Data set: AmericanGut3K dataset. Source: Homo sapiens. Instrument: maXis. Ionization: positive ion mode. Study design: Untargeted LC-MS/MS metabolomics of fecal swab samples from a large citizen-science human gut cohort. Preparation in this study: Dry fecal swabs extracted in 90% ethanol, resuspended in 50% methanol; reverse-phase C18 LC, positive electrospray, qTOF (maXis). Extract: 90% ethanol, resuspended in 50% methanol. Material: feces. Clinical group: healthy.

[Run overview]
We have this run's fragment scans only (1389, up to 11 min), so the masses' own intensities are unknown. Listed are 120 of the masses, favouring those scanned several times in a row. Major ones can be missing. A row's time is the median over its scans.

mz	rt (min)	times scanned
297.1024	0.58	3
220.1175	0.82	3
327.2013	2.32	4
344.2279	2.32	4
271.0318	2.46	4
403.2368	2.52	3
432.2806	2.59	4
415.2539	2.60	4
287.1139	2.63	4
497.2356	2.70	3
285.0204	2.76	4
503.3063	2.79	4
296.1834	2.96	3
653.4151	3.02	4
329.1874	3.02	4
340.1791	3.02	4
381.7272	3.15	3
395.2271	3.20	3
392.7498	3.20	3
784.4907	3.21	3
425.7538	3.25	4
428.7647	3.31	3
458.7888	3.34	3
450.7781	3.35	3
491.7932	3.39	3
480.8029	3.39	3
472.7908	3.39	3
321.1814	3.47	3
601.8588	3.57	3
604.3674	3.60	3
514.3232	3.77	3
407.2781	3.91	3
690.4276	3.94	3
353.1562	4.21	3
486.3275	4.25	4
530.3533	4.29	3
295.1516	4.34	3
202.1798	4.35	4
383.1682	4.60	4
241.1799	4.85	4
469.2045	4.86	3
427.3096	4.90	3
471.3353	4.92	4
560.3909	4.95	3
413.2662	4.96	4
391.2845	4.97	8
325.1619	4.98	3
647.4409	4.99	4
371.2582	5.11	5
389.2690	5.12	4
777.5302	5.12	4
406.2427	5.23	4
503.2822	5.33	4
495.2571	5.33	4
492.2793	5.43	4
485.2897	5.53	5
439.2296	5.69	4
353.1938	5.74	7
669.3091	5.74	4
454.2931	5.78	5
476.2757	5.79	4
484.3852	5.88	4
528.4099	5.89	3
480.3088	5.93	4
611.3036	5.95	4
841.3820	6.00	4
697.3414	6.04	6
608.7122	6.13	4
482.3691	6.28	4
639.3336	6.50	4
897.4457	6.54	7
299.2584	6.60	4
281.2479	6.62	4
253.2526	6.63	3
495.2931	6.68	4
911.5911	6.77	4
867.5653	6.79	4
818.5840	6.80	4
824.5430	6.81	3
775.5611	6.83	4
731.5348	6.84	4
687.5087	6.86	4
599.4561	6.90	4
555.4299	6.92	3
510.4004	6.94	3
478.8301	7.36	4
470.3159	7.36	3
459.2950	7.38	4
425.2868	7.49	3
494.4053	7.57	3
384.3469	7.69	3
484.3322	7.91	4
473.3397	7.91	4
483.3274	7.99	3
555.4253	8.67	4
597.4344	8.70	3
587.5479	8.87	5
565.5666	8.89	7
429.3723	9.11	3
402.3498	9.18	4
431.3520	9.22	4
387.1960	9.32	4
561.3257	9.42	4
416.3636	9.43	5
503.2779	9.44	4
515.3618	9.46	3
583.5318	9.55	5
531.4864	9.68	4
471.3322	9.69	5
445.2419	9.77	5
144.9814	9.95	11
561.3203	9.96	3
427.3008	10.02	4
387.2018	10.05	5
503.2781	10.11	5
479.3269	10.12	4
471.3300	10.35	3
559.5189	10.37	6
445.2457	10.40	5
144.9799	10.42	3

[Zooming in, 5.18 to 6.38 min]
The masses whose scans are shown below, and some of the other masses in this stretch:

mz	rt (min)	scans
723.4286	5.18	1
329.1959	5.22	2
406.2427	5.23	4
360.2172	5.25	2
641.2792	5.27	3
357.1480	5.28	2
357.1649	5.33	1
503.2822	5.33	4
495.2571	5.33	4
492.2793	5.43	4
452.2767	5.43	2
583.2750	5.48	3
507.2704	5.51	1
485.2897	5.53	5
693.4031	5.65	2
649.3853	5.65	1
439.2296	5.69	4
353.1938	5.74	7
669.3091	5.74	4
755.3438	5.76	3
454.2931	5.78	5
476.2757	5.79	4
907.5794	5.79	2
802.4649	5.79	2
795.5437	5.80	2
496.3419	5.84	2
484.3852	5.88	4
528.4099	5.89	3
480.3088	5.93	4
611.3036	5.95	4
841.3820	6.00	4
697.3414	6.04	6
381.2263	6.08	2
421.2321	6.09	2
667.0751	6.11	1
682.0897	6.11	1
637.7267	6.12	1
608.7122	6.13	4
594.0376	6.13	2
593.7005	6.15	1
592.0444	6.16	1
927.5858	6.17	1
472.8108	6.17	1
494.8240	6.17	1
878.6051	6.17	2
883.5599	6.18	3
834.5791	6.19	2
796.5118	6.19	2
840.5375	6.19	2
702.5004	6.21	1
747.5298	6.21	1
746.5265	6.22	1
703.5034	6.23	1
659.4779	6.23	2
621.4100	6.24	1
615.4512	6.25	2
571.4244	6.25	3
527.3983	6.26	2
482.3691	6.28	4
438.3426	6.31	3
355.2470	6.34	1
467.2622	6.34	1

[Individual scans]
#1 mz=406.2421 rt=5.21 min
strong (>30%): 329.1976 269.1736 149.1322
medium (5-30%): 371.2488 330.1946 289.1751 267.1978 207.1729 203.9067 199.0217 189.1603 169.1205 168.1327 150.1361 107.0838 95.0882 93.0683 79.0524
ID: Tentative composition C19H36NO8+. This scan alone may not settle the call.

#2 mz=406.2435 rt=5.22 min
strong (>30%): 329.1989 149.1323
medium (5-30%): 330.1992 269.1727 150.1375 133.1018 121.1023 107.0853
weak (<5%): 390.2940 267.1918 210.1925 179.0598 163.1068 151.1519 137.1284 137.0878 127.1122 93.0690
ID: Tentative composition C19H36NO8+. This scan alone may not settle the call.
Fragment ions:
- 269.1727: C15H25O4+
- 149.1323: C11H17+
- 133.1018: C10H13+
- 107.0853: C8H11+

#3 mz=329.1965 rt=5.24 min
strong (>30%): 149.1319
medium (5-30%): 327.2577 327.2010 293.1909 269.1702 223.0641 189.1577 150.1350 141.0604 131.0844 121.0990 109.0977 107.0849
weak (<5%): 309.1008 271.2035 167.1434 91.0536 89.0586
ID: Tentative composition C17H29O6+. This scan alone may not settle the call.
Chance of each structure for C17H28O6 [M+H]+:
- 0.11 2-(1-adamantylmethoxy)-6-(hydroxymethyl)oxane-3,4,5-triol, OCC1OC(OCC23CC4CC(CC(C4)C2)C3)C(O)C(O)C1O
- 0.89 something else
Fragment ions:
- 167.1434: C11H19O+
- 149.1319: C11H17+
- 131.0844: C10H11+
- 107.0849: C8H11+
- 91.0536: C7H7+
- 89.0586: C4H9O2+

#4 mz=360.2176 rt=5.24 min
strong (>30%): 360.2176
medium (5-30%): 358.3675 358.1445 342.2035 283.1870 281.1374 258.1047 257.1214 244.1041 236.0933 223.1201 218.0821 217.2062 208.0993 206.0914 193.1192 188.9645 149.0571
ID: Tentative composition C21H30NO4+. This scan alone may not settle the call.

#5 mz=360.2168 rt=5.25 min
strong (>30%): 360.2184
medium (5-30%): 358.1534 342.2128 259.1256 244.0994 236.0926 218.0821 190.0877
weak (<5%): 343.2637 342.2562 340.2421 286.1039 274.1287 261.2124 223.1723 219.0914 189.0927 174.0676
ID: Tentative composition C21H30NO4+.

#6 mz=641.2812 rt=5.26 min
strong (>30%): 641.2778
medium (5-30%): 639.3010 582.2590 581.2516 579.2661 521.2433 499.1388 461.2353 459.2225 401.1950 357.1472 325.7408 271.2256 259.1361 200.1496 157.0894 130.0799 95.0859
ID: By mass alone: 95.0859 C7H11+.

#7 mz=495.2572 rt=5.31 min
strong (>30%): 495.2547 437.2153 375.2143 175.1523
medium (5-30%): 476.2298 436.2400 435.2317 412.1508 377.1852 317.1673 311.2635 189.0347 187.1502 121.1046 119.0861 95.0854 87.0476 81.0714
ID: Tentative composition C24H40NaO9+. This scan alone may not settle the call.

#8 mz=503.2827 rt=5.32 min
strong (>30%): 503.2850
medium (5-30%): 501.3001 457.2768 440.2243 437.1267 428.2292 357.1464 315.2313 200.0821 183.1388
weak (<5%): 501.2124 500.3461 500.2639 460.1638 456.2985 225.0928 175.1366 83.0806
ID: Losses from the precursor: CH2O2 to 457.2768.

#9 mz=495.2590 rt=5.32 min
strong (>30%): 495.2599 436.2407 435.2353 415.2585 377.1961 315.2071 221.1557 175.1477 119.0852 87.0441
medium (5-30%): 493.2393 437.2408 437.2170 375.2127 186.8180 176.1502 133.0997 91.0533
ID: Tentative composition C26H39O9+.

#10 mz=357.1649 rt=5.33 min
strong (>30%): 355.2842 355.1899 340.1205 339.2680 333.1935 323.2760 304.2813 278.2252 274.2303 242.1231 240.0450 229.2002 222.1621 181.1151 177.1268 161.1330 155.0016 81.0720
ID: By mass alone: 161.1330 C12H17+.

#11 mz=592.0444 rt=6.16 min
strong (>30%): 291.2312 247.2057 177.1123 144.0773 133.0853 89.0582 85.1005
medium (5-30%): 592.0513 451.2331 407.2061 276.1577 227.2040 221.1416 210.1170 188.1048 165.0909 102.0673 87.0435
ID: By mass alone: 87.0435 C4H7O2+, 85.1005 C6H13+.

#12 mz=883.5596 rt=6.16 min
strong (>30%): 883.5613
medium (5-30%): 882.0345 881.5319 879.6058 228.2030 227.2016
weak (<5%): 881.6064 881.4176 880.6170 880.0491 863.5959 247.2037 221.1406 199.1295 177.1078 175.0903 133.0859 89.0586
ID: Tentative composition C42H84NaO17+.

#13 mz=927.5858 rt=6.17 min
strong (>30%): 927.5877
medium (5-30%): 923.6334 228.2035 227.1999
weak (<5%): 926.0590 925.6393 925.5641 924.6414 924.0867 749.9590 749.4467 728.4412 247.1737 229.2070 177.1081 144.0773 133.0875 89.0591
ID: [M+Na]+ of C44H88O18; a weak lead is CCCCCCCCCCCC(=O)OCCOCCOCCOCCOCCOCCOCCOCCOCCOCCOCCOCCOCCOCCOCCOCCO or something close to it.

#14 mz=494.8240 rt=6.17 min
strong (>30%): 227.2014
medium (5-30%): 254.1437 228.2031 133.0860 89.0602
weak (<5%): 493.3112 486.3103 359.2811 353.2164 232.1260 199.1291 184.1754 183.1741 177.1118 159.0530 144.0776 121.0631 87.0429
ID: By mass alone: 133.0860 C6H13O3+, 89.0602 C4H9O2+.

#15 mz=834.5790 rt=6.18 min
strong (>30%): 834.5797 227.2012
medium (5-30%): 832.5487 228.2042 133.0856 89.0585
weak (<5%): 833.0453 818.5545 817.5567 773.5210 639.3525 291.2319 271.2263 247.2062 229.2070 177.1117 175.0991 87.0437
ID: Likely CCCCCCCCCCCC(=O)OCCOCCOCCOCCOCCOCCOCCOCCOCCOCCOCCOCCOCCOCCO or a close isomer (C40H80O16, [M+NH4]+). Likely class: Fatty Acyls.
Fragment ions:
- 834.5797: C40H84NO16+ precursor
- 227.2012: C14H27O2+
- 177.1117: C8H17O4+
- 133.0856: C6H13O3+
- 89.0585: C4H9O2+

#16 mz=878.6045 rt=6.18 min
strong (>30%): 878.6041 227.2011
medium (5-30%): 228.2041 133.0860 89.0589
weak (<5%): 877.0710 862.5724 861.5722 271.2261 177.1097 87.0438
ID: Likely CCCCCCCCCCCC(=O)OCCOCCOCCOCCOCCOCCOCCOCCOCCOCCOCCOCCOCCOCCOCCO or a close isomer (C42H84O17, [M+NH4]+). Likely class: Fatty Acyls.
Fragment ions:
- 878.6041: C42H88NO17+ precursor
- 227.2011: C14H27O2+
- 133.0860: C6H13O3+
- 89.0589: C4H9O2+

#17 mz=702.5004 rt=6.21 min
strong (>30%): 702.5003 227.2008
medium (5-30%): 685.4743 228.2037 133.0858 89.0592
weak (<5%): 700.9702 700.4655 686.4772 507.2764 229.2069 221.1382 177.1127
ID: Likely CCCCCCCCCCCC(=O)OCCOCCOCCOCCOCCOCCOCCOCCOCCOCCOCCO or a close isomer (C34H68O13, [M+NH4]+). Likely class: Fatty Acyls.
Fragment ions:
- 702.5003: C34H72NO13+ precursor
- 685.4743: C34H69O13+ (loss of NH3)
- 227.2008: C14H27O2+
- 133.0858: C6H13O3+
- 89.0592: C4H9O2+

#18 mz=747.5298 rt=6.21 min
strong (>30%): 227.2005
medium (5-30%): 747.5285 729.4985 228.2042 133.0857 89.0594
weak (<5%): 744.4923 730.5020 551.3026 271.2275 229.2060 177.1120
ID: [M+NH4]+ of C36H72O14; a weak lead is CCCCCCCCCCCC(=O)OCCOCCOCCOCCOCCOCCOCCOCCOCCOCCOCCOCCO or something close to it. Likely class: Fatty Acyls. The selected precursor is its M+1 isotope peak.

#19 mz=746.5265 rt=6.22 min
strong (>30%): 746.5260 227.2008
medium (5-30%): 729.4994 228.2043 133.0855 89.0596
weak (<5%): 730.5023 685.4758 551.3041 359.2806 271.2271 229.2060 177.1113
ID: Likely CCCCCCCCCCCC(=O)OCCOCCOCCOCCOCCOCCOCCOCCOCCOCCOCCOCCO or a close isomer (C36H72O14, [M+NH4]+). Likely class: Fatty Acyls.
Fragment ions:
- 746.5260: C36H76NO14+ precursor
- 729.4994: C36H73O14+ (loss of NH3)
- 227.2008: C14H27O2+
- 133.0855: C6H13O3+
- 89.0596: C4H9O2+

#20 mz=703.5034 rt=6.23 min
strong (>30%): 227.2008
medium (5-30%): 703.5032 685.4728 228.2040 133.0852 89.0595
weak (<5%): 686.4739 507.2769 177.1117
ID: Likely formula C34H68O13 ([M+NH4]+, ion C34H72NO13+). The selected precursor is its M+1 isotope peak.

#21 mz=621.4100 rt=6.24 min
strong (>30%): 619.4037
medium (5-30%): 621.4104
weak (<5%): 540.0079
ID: Tentative composition C30H60NaO11+. The selected precursor is its M+2 isotope peak.

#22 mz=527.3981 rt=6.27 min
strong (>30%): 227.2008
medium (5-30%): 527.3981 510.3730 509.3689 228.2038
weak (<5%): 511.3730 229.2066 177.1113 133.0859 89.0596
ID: Likely formula C26H52O9 ([M+NH4]+, ion C26H56NO9+). The selected precursor is its M+1 isotope peak.

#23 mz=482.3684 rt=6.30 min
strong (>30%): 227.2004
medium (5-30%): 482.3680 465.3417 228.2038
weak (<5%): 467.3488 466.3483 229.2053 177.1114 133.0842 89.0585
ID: Likely CCCCCCCCCCCC(=O)OCCOCCOCCOCCOCCOCCO or a close isomer (C24H48O8, [M+NH4]+). Likely class: Fatty Acyls.
Fragment ions:
- 482.3680: C24H52NO8+ precursor
- 465.3417: C24H49O8+ (loss of NH3)
- 227.2004: C14H27O2+

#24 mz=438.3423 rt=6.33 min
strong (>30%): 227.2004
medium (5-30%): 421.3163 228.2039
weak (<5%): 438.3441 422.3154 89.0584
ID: Likely CCCCCCCCCCCC(=O)OCCOCCOCCOCCOCCO or a close isomer (C22H44O7, [M+NH4]+). Likely class: Fatty Acyls.
Fragment ions:
- 438.3441: C22H48NO7+ precursor
- 421.3163: C22H45O7+ (loss of NH3)
- 227.2004: C14H27O2+

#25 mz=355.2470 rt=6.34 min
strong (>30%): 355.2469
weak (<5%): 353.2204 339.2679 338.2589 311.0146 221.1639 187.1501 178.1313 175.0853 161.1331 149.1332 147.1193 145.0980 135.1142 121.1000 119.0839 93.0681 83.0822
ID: Tentative composition C20H35O5+.

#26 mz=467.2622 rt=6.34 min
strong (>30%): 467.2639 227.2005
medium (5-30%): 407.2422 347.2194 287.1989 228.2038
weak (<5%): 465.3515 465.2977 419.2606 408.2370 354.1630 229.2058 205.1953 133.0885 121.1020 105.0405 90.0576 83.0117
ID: Likely formula C23H40O8 ([M+Na]+, ion C23H40NaO8+).
Fragment ions:
- 467.2639: C23H40NaO8+ precursor
- 287.1989: C17H28NaO2+
- 227.2005: C14H27O2+
- 83.0117: C4H3O2+

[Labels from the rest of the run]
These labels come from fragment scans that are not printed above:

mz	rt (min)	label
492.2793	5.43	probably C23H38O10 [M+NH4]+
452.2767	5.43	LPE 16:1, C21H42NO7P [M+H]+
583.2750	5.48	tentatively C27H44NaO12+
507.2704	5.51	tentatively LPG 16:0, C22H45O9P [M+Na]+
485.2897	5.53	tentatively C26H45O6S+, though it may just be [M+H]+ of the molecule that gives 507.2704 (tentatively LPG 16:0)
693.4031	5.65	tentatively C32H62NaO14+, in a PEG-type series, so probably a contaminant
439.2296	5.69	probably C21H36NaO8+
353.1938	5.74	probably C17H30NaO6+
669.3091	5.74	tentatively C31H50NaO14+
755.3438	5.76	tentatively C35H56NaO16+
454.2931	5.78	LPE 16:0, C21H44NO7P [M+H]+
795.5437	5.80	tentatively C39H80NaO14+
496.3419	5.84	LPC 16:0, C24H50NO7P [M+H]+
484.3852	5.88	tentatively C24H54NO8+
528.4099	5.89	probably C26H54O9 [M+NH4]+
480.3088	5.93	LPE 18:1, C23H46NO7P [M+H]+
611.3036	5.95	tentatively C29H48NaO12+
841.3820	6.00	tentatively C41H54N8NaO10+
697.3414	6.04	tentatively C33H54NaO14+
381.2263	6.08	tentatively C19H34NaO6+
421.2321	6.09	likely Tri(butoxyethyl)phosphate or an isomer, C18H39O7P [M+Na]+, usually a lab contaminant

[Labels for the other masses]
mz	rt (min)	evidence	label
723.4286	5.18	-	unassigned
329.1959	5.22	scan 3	tentatively C17H29O6+
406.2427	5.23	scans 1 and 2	tentatively C19H36NO8+
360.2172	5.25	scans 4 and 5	tentatively C21H30NO4+
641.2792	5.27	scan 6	unassigned
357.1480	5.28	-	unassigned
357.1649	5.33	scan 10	unassigned
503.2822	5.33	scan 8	unassigned
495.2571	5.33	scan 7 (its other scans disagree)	tentatively C24H40NaO9+
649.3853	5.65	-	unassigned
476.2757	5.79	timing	probably [M+Na]+ of the molecule that gives 454.2931 (LPE 16:0)
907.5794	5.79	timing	probably [2M+H]+ of the molecule that gives 454.2931 (LPE 16:0)
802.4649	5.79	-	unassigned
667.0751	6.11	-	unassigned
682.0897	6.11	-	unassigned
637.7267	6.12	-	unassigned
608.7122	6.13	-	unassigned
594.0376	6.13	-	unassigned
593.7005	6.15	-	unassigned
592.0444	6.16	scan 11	unassigned
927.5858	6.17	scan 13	tentatively CCCCCCCCCCCC(=O)OCCOCCOCCOCCOCCOCCOCCOCCOCCOCCOCCOCCOCCOCCOCCOCCO or an isomer, C44H88O18 [M+Na]+, usually a lab contaminant
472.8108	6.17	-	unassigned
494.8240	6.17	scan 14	unassigned
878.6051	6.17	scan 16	likely CCCCCCCCCCCC(=O)OCCOCCOCCOCCOCCOCCOCCOCCOCCOCCOCCOCCOCCOCCOCCO or an isomer, C42H84O17 [M+NH4]+, usually a lab contaminant
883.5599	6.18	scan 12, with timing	probably [M+Na]+ of the molecule that gives 878.6051 (C42H84O17), usually a lab contaminant
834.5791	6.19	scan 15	likely CCCCCCCCCCCC(=O)OCCOCCOCCOCCOCCOCCOCCOCCOCCOCCOCCOCCOCCOCCO or an isomer, C40H80O16 [M+NH4]+, usually a lab contaminant
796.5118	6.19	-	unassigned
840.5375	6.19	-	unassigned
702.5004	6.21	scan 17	likely CCCCCCCCCCCC(=O)OCCOCCOCCOCCOCCOCCOCCOCCOCCOCCOCCO or an isomer, C34H68O13 [M+NH4]+, usually a lab contaminant
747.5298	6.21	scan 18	perhaps an isotope peak of C36H76NO14+, in a PEG-type series, so probably a contaminant
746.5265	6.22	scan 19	likely CCCCCCCCCCCC(=O)OCCOCCOCCOCCOCCOCCOCCOCCOCCOCCOCCOCCO or an isomer, C36H72O14 [M+NH4]+, usually a lab contaminant
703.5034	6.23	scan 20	perhaps an isotope peak of C34H72NO13+, in a PEG-type series, so probably a contaminant
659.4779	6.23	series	probably an ethoxylated polymer, in a series with steps of C2H4O
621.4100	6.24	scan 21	perhaps an isotope peak of C30H60NaO11+
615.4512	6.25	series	probably an ethoxylated polymer, in a series with steps of C2H4O
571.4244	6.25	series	probably an ethoxylated polymer, in a series with steps of C2H4O
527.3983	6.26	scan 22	perhaps an isotope peak of C26H56NO9+, in a PEG-type series, so probably a contaminant
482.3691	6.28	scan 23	likely CCCCCCCCCCCC(=O)OCCOCCOCCOCCOCCOCCO or an isomer, C24H48O8 [M+NH4]+, usually a lab contaminant
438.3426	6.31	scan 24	likely CCCCCCCCCCCC(=O)OCCOCCOCCOCCOCCO or an isomer, C22H44O7 [M+NH4]+, usually a lab contaminant
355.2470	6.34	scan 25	tentatively C20H35O5+
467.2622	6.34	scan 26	probably C23H40O8 [M+Na]+

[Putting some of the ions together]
- At 5.78 min, 3 masses probably come from one molecule, LPE 16:0 (C21H44NO7P): 454.2931 [M+H]+, 476.2757 [M+Na]+ and 907.5794 [2M+H]+.
- At 6.17 min, 2 masses probably come from one molecule, likely CCCCCCCCCCCC(=O)OCCOCCOCCOCCOCCOCCOCCOCCOCCOCCOCCOCCOCCOCCOCCO or an isomer (C42H84O17), usually a lab contaminant: 878.6051 [M+NH4]+ and 883.5599 [M+Na]+.